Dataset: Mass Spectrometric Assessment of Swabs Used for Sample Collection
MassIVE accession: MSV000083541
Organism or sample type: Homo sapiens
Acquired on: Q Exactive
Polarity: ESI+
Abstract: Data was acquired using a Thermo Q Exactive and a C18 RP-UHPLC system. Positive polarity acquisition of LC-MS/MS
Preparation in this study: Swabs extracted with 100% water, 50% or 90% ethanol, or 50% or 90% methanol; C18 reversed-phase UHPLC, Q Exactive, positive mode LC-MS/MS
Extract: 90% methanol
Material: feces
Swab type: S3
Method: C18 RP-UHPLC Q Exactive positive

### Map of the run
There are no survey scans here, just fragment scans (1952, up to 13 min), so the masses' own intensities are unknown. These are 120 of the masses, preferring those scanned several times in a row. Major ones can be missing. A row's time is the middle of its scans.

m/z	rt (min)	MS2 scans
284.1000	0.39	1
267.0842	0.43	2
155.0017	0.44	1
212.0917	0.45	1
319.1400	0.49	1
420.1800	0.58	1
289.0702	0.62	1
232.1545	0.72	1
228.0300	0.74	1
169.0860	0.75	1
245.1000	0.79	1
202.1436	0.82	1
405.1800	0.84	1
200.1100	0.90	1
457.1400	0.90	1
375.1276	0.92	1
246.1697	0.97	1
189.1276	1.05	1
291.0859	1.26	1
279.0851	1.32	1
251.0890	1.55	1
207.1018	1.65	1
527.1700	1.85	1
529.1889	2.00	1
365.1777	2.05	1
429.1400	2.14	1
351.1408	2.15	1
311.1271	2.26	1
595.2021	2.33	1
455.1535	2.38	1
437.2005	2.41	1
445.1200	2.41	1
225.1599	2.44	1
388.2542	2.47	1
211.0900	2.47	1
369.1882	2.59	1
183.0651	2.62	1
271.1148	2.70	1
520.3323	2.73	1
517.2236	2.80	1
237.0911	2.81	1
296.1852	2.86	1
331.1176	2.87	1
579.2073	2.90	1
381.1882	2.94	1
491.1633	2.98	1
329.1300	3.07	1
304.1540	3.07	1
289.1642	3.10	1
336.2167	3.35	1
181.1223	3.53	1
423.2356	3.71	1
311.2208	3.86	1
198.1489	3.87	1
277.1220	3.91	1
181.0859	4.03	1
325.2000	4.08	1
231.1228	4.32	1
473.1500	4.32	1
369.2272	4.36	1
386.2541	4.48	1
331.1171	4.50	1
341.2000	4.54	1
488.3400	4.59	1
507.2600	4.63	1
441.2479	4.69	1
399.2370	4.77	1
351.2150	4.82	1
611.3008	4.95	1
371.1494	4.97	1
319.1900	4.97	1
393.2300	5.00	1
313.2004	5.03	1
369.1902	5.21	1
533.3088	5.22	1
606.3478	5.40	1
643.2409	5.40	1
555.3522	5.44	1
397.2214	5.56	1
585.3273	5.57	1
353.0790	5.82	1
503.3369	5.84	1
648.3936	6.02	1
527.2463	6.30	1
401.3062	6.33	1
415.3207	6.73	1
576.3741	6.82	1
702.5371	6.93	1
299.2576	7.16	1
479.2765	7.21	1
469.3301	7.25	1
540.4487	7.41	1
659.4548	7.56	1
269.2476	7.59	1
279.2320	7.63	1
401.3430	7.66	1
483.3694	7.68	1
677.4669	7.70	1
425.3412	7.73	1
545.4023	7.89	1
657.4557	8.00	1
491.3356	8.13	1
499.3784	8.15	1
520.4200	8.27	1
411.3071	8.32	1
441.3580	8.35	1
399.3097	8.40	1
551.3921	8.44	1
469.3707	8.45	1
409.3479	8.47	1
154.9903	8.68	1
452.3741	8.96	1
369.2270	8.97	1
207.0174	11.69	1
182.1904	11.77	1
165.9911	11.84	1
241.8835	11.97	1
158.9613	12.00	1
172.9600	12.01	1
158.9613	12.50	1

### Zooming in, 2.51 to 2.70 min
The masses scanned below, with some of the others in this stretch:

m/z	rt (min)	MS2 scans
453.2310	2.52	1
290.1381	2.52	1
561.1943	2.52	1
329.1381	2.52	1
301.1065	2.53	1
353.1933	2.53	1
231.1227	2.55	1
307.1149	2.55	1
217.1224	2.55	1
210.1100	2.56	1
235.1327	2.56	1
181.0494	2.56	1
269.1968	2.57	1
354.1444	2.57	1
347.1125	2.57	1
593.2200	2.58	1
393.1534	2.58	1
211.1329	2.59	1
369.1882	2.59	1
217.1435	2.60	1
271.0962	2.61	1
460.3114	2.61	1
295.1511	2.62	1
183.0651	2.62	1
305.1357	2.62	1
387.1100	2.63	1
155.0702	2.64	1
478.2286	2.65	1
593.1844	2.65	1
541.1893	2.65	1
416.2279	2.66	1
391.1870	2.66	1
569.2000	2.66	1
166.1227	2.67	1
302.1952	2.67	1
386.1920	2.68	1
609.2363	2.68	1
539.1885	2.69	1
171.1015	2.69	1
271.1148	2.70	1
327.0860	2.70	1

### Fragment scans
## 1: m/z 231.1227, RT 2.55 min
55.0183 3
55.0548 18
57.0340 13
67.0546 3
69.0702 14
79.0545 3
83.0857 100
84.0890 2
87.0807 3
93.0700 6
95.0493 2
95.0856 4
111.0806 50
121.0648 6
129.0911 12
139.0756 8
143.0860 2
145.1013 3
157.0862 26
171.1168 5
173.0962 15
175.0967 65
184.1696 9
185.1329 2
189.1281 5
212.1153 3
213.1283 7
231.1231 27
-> The ion is C11H19O5+.
Chance of each structure for C11H18O5 [M+H]+: 8-(oxiran-2-ylmethoxy)-8-oxooctanoic acid, O=C(O)CCCCCCC(=O)OCC1CO1, p=13% | none of these, p=87%
Assigned peaks: 55.0548 C4H7+ loss of C7H12O5 | 57.0340 C3H5O+ loss of C8H14O4 | 69.0702 C5H9+ loss of C6H10O5 | 83.0857 C6H11+ loss of C5H8O5 | 93.0700 C7H9+ loss of C4H10O5 | 95.0856 C7H11+ loss of C4H8O5 | 111.0806 C7H11O+ loss of C4H8O4 | 121.0648 C8H9O+ | 129.0911 C7H13O2+ loss of C4H6O3 | 139.0756 C8H11O2+ loss of C3H8O3 | 157.0862 C8H13O3+ loss of C3H6O2 | 175.0967 C8H15O4+ loss of C3H4O | 231.1231 C11H19O5+ (precursor)

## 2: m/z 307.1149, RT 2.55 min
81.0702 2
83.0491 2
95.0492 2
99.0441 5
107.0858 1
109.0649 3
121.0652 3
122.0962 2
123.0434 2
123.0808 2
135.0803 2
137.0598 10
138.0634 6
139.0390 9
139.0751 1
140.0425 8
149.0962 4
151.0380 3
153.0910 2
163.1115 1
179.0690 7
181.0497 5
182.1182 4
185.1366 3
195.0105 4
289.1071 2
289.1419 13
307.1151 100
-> By mass alone: 149.0962 C10H13O+, 139.0390 C7H7O3+, 135.0803 C9H11O+, 123.0808 C8H11O+, 122.0962 C8H12N+, 121.0652 C8H9O+, 109.0649 C7H9O+, 107.0858 C8H11+, 99.0441 C5H7O2+, 95.0492 C6H7O+, 83.0491 C5H7O+, 81.0702 C6H9+. No confident formula. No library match.

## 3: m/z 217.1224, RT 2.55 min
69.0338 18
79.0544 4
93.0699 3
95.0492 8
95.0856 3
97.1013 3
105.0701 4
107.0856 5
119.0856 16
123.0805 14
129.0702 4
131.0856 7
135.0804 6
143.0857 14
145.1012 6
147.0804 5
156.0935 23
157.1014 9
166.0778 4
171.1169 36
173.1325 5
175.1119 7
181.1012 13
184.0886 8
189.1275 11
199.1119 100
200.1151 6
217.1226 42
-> The ion is C14H17O2+.
Assigned peaks: 69.0338 C4H5O+ loss of C10H12O | 95.0492 C6H7O+ loss of C8H10O | 105.0701 C8H9+ loss of C6H8O2 | 107.0856 C8H11+ loss of C6H6O2 | 119.0856 C9H11+ loss of C5H6O2 | 123.0805 C8H11O+ loss of C6H6O | 131.0856 C10H11+ loss of C4H6O2 | 135.0804 C9H11O+ loss of C5H6O | 143.0857 C11H11+ loss of C3H6O2 | 145.1012 C11H13+ loss of C3H4O2 | 147.0804 C10H11O+ loss of C4H6O | 156.0935 C12H12+• | 157.1014 C12H13+ loss of C2H4O2 | 171.1169 C13H15+ loss of CH2O2 | 173.1325 C13H17+ loss of CO2 | 175.1119 C12H15O+ loss of C2H2O | 181.1012 C14H13+ loss of 2 H2O | 189.1275 C13H17O+ loss of CO | 199.1119 C14H15O+ loss of H2O | 217.1226 C14H17O2+ (precursor)

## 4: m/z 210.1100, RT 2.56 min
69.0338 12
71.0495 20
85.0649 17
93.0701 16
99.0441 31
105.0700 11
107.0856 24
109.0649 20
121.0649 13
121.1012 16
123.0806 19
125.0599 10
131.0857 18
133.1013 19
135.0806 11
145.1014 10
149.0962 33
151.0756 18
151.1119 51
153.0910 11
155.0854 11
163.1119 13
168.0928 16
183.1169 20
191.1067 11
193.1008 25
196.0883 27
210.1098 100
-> By mass alone: 99.0441 C5H7O2+, 85.0649 C5H9O+, 71.0495 C4H7O+, 69.0338 C4H5O+. No confident formula. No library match.

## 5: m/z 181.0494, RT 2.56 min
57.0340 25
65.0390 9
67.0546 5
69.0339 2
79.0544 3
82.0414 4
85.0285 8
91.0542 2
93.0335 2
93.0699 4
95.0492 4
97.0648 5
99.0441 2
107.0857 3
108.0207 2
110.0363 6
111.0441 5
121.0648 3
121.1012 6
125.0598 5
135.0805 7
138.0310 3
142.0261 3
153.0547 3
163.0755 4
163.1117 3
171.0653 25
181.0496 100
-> The ion is C9H9O4+. May be an in-source fragment.
Assigned peaks: 57.0340 C3H5O+ loss of C6H4O3 | 65.0390 C5H5+ loss of C4H4O4 | 67.0546 C5H7+ loss of C4H2O4 | 69.0339 C4H5O+ loss of C5H4O3 | 79.0544 C6H7+ loss of C3H2O4 | 85.0285 C4H5O2+ loss of C5H4O2 | 91.0542 C7H7+ loss of C2H2O4 | 93.0335 C6H5O+ loss of C3H4O3 | 93.0699 C7H9+ loss of C2O4 | 95.0492 C6H7O+ loss of C3H2O3 | 97.0648 C6H9O+ loss of C3O3 | 99.0441 C5H7O2+ loss of C4H2O2 | 110.0363 C6H6O2+• | 111.0441 C6H7O2+ loss of C3H2O2 | 125.0598 C7H9O2+ loss of C2O2 | 138.0310 C7H6O3+• | 142.0261 C6H6O4+• | 153.0547 C8H9O3+ loss of CO | 181.0496 C9H9O4+ (precursor)

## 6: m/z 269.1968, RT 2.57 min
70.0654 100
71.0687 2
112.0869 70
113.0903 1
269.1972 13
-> Tentative composition C13H25N4O2+.
Assigned peaks: 70.0654 C4H8N+ loss of C9H17N3O2 | 112.0869 C5H10N3+ loss of C8H15NO2 | 269.1972 C13H25N4O2+ (precursor)

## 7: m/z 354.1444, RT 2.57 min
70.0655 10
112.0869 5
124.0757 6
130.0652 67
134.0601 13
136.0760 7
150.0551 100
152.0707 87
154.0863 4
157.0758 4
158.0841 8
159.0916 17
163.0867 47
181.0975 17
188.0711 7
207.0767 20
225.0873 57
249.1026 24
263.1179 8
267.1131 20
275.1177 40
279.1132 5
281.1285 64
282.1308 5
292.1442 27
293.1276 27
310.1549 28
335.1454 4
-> C19H20N3O4+; most likely C19H19N3O4 as [M+H]+. No structure assigned.
Chance of each structure for C19H19N3O4 [M+H]+: Cc1ncc(CO)c(C2NC(C(=O)O)Cc3c2[nH]c2ccccc32)c1O, p=46% | Cc1ncc(CO)c(C=NC(Cc2c[nH]c3ccccc23)C(=O)O)c1O, p=9% | O=C(O)C1=CC(=CC=NC(Cc2c[nH]c3ccccc23)C(=O)O)CCN1, p=3% | none of these, p=42%
Assigned peaks: 70.0655 C4H8N+ | 112.0869 C5H10N3+ | 124.0757 C7H10NO+ | 130.0652 C9H8N+ | 134.0601 C8H8NO+ | 136.0760 C8H10NO+ | 150.0551 C8H8NO2+ | 152.0707 C8H10NO2+ | 154.0863 C8H12NO2+ | 157.0758 C10H9N2+ loss of C9H11NO4 | 159.0916 C10H11N2+ loss of C9H9NO4 | 163.0867 C9H11N2O+ loss of C10H9NO3 | 181.0975 C9H13N2O2+ loss of C10H7NO2 | 188.0711 C11H10NO2+ loss of C8H10N2O2 | 207.0767 C10H11N2O3+ loss of C9H9NO | 225.0873 C10H13N2O4+ loss of C9H7N | 249.1026 C16H13N2O+ loss of C3H7NO3 | 263.1179 C17H15N2O+ loss of C2H5NO3 | 267.1131 C16H15N2O2+ loss of C3H5NO2 | 275.1177 C18H15N2O+ loss of CH5NO3 | 279.1132 C17H15N2O2+ loss of C2H5NO2 | 281.1285 C17H17N2O2+ loss of C2H3NO2 | 292.1442 C18H18N3O+ loss of CH2O3 | 293.1276 C18H17N2O2+ loss of CH3NO2 | 310.1549 C18H20N3O2+ loss of CO2

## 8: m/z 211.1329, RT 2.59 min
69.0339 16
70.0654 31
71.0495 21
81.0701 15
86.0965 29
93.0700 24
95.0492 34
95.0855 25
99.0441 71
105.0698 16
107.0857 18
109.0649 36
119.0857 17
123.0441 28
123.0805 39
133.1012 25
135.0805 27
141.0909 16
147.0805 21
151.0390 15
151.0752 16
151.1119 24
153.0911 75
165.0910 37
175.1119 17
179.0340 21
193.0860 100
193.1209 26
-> Mass differences fit 2 H2O to 175.1119, C2H6O to 165.0910, C2H4O2 to 151.1119. By mass alone: 151.1119 C10H15O+, 141.0909 C8H13O2+, 135.0805 C9H11O+, 123.0805 C8H11O+, 123.0441 C7H7O2+, 119.0857 C9H11+, 109.0649 C7H9O+, 107.0857 C8H11+, 105.0698 C8H9+, 99.0441 C5H7O2+, 95.0855 C7H11+, 95.0492 C6H7O+, 93.0700 C7H9+, 86.0965 C5H12N+, 81.0701 C6H9+, 71.0495 C4H7O+, 69.0339 C4H5O+. No confident formula. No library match.

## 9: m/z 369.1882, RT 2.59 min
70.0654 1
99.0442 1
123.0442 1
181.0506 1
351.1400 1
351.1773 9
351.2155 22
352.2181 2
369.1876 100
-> Mass differences fit H2O to 351.1773. By mass alone: 123.0442 C7H7O2+, 99.0442 C5H7O2+, 70.0654 C4H8N+. No confident formula. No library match.

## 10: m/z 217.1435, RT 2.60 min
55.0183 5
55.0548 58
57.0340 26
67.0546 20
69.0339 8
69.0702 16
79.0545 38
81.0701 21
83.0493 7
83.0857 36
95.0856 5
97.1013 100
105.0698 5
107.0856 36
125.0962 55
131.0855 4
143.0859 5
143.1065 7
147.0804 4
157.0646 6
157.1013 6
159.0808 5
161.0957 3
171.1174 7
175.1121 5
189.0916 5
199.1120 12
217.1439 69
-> Tentatively the lipid MG 8:0;O (C11H22O5, [M+H-H2O]+).
Assigned peaks: 55.0183 C3H3O+ loss of C8H18O3 | 55.0548 C4H7+ loss of C7H14O4 | 57.0340 C3H5O+ loss of C8H16O3 | 67.0546 C5H7+ loss of C6H14O4 | 69.0339 C4H5O+ loss of C7H16O3 | 69.0702 C5H9+ loss of C6H12O4 | 79.0545 C6H7+ | 81.0701 C6H9+ loss of C5H12O4 | 83.0493 C5H7O+ loss of C6H14O3 | 83.0857 C6H11+ loss of C5H10O4 | 95.0856 C7H11+ loss of C4H10O4 | 97.1013 C7H13+ loss of C4H8O4 | 105.0698 C8H9+ | 107.0856 C8H11+ | 131.0855 C10H11+ | 143.1065 C8H15O2+ loss of C3H6O2 | 147.0804 C10H11O+ | 217.1439 C11H21O4+ (precursor)

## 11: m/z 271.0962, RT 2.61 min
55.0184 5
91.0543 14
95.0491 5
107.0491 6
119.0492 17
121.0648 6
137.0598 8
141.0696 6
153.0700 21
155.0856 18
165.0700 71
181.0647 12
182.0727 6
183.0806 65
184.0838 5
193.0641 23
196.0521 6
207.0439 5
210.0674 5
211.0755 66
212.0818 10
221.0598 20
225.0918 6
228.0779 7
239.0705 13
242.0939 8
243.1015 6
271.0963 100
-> Tentatively COc1cc(C=Cc2ccc(O)c(C=O)c2)ccc1O or a related isomer (C16H14O4, [M+H]+). Class: Stilbenes.
Chance of each structure for C16H14O4 [M+H]+: COc1cc(C=Cc2ccc(O)c(C=O)c2)ccc1O, p=12% | COc1cc(C=Cc2ccc(O)cc2)cc(C=O)c1O (in silico), p=5% | none of these, p=83%
Assigned peaks: 55.0184 C3H3O+ | 91.0543 C7H7+ loss of C9H8O4 | 95.0491 C6H7O+ loss of C10H8O3 | 107.0491 C7H7O+ loss of C9H8O3 | 119.0492 C8H7O+ loss of C8H8O3 | 121.0648 C8H9O+ loss of C8H6O3 | 137.0598 C8H9O2+ loss of C8H6O2 | 141.0696 C11H9+ loss of C5H6O4 | 153.0700 C12H9+ loss of C4H6O4 | 155.0856 C12H11+ loss of C4H4O4 | 165.0700 C13H9+ loss of C3H6O4 | 181.0647 C13H9O+ loss of C3H6O3 | 183.0806 C13H11O+ loss of C3H4O3 | 193.0641 C14H9O+ loss of C2H6O3 | 211.0755 C14H11O2+ loss of C2H4O2 | 221.0598 C15H9O2+ | 225.0918 C15H13O2+ loss of CH2O2 | 239.0705 C15H11O3+ loss of CH4O | 242.0939 C15H14O3+• | 243.1015 C15H15O3+ loss of CO | 271.0963 C16H15O4+ (precursor)

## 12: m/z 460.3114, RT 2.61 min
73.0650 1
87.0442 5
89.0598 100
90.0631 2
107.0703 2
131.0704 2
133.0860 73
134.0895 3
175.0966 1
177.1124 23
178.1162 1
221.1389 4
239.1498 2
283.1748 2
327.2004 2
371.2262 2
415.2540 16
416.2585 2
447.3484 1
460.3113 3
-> [M+NH4]+ of C20H42O10; best candidate, uncertain: PEG-10EO, CCOCCOCCOCCOCCOCCOCCOCCOCCOCCO. Class: Organooxygen compounds.
Chance of each structure for C20H42O10 [M+NH4]+: PEG-10EO, CCOCCOCCOCCOCCOCCOCCOCCOCCOCCO, p=55% | none of these, p=45%
Assigned peaks: 87.0442 C4H7O2+ | 89.0598 C4H9O2+ | 177.1124 C8H17O4+ | 415.2540 C18H39O10+ loss of C2H7N | 460.3113 C20H46NO10+ (precursor)

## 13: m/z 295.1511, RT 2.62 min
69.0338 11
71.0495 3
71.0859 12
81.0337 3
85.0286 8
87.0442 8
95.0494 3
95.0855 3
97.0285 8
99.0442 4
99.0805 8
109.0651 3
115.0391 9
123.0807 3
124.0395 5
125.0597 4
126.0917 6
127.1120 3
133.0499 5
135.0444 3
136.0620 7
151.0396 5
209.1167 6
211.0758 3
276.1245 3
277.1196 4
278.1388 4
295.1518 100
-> By mass alone: 136.0620 C5H6N5+, 133.0499 C5H9O4+, 127.1120 C8H15O+, 126.0917 C7H12NO+, 125.0597 C7H9O2+, 123.0807 C8H11O+, 115.0391 C5H7O3+, 109.0651 C7H9O+, 99.0805 C6H11O+, 99.0442 C5H7O2+, 97.0285 C5H5O2+, 95.0855 C7H11+, 95.0494 C6H7O+, 87.0442 C4H7O2+, 85.0286 C4H5O2+, 81.0337 C5H5O+, 71.0859 C5H11+, 71.0495 C4H7O+, 69.0338 C4H5O+. Tentative formulas, best first: C12H19N6O3+, score 0.19. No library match.

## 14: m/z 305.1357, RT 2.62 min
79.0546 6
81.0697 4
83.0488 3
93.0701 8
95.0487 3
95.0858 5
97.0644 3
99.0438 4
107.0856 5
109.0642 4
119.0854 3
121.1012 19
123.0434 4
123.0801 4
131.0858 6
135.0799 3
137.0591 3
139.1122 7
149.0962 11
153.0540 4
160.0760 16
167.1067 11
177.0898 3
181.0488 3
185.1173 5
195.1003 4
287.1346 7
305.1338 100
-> By mass alone: 149.0962 C10H13O+, 139.1122 C9H15O+, 131.0858 C10H11+, 119.0854 C9H11+, 107.0856 C8H11+, 95.0858 C7H11+, 93.0701 C7H9+, 81.0697 C6H9+, 79.0546 C6H7+. No confident formula. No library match.

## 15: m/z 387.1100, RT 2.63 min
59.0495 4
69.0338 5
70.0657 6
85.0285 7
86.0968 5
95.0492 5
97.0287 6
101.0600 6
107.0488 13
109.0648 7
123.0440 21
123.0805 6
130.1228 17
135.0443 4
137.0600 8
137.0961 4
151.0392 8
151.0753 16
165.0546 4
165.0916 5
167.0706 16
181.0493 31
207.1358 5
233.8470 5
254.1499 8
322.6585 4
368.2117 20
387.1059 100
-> By mass alone: 165.0916 C10H13O2+, 137.0961 C9H13O+, 130.1228 C7H16NO+, 123.0805 C8H11O+, 123.0440 C7H7O2+, 109.0648 C7H9O+, 101.0600 C5H9O2+, 97.0287 C5H5O2+, 95.0492 C6H7O+, 86.0968 C5H12N+, 85.0285 C4H5O2+, 70.0657 C4H8N+, 69.0338 C4H5O+, 59.0495 C3H7O+. No confident formula. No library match.

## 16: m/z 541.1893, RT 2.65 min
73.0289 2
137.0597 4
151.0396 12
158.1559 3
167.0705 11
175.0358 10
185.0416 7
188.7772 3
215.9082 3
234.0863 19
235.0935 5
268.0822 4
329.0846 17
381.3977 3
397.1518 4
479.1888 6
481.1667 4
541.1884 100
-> C23H34NaO13+; most likely C23H34O13 as [M+Na]+. No structure assigned. Class: Saccharolipids.
Chance of each structure for C23H34O13 [M+Na]+: COc1cc(CCCO)cc(OC)c1OC1OC(COC(=O)CC(C)(O)CC(=O)O)C(O)C(O)C1O (in silico), p=21% | none of these, p=79%
Assigned peaks: 73.0289 C3H5O2+ | 137.0597 C8H9O2+ | 151.0396 C8H7O3+ | 167.0705 C9H11O3+ | 175.0358 C8H8NaO3+ | 185.0416 C6H10NaO5+ | 234.0863 C11H15NaO4+• | 235.0935 C11H16NaO4+ | 329.0846 C12H18NaO9+ | 479.1888 C22H32NaO10+ loss of CH2O3 | 481.1667 C21H30NaO11+ loss of C2H4O2 | 541.1884 C23H34NaO13+ (precursor)

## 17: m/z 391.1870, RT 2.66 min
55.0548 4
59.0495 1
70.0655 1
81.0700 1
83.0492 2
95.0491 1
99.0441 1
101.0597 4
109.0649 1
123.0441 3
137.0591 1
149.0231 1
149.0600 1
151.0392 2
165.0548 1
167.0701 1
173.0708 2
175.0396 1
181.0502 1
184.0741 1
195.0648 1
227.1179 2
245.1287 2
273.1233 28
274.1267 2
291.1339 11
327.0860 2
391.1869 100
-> By mass alone: 123.0441 C7H7O2+, 101.0597 C5H9O2+, 83.0492 C5H7O+, 55.0548 C4H7+. Tentative formulas, best first: C20H27N2O6+, score 0.18. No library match.

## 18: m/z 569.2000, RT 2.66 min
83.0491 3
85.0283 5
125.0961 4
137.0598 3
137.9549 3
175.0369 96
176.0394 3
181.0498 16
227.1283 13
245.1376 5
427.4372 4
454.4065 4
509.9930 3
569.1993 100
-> C28H34NaO11+; most likely C28H34O11 as [M+Na]+. No structure assigned.
Assigned peaks: 85.0283 C4H5O2+ | 175.0369 C8H8NaO3+ | 181.0498 C9H9O4+ | 227.1283 C12H19O4+ | 245.1376 C12H21O5+ | 569.1993 C28H34NaO11+ (precursor)

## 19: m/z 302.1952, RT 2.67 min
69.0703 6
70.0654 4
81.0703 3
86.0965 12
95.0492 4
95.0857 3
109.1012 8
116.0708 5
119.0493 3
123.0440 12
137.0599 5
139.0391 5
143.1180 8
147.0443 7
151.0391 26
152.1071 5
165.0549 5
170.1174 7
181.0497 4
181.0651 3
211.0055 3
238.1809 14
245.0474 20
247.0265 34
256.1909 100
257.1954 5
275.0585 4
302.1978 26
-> Mass differences fit CH2O2 to 256.1909. By mass alone: 143.1180 C7H15N2O+, 109.1012 C8H13+, 86.0965 C5H12N+, 69.0703 C5H9+. No confident formula. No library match.

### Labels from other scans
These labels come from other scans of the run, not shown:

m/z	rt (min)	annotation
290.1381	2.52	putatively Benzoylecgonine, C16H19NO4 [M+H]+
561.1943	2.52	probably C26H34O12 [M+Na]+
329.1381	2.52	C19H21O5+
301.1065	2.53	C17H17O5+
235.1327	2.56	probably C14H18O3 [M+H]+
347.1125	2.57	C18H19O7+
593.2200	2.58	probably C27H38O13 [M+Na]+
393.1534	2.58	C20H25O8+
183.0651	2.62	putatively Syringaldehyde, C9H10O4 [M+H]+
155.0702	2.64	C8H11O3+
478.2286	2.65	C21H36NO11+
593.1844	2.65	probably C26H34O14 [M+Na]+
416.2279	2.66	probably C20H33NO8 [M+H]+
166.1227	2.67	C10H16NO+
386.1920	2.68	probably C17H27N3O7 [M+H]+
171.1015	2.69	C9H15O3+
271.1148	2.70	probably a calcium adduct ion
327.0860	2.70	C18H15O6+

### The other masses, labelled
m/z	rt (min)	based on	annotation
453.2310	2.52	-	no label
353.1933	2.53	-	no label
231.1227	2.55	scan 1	C11H19O5+
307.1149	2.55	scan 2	no label
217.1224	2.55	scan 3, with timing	probably [M+H-H2O]+ of the molecule that gives 235.1327 (C14H18O3)
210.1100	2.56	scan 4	no label
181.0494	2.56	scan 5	C9H9O4+
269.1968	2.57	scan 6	tentatively C13H25N4O2+
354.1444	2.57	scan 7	probably C19H19N3O4 [M+H]+
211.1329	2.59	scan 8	no label
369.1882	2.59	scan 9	no label
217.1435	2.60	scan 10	tentatively MG 8:0;O, C11H22O5 [M+H-H2O]+
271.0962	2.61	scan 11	tentatively COc1cc(C=Cc2ccc(O)c(C=O)c2)ccc1O or an isomer, C16H14O4 [M+H]+
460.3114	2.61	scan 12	tentatively PEG-10EO, C20H42O10 [M+NH4]+, usually a lab contaminant
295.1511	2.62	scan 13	no label
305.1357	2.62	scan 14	no label
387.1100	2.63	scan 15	no label
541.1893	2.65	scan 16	probably C23H34O13 [M+Na]+
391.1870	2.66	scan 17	no label
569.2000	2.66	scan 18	probably C28H34O11 [M+Na]+
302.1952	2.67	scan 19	no label
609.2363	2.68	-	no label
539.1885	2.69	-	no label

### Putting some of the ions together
- At 2.56 min, 2 masses probably come from one molecule, C14H18O3: 235.1327 [M+H]+ and 217.1224 [M+H-H2O]+.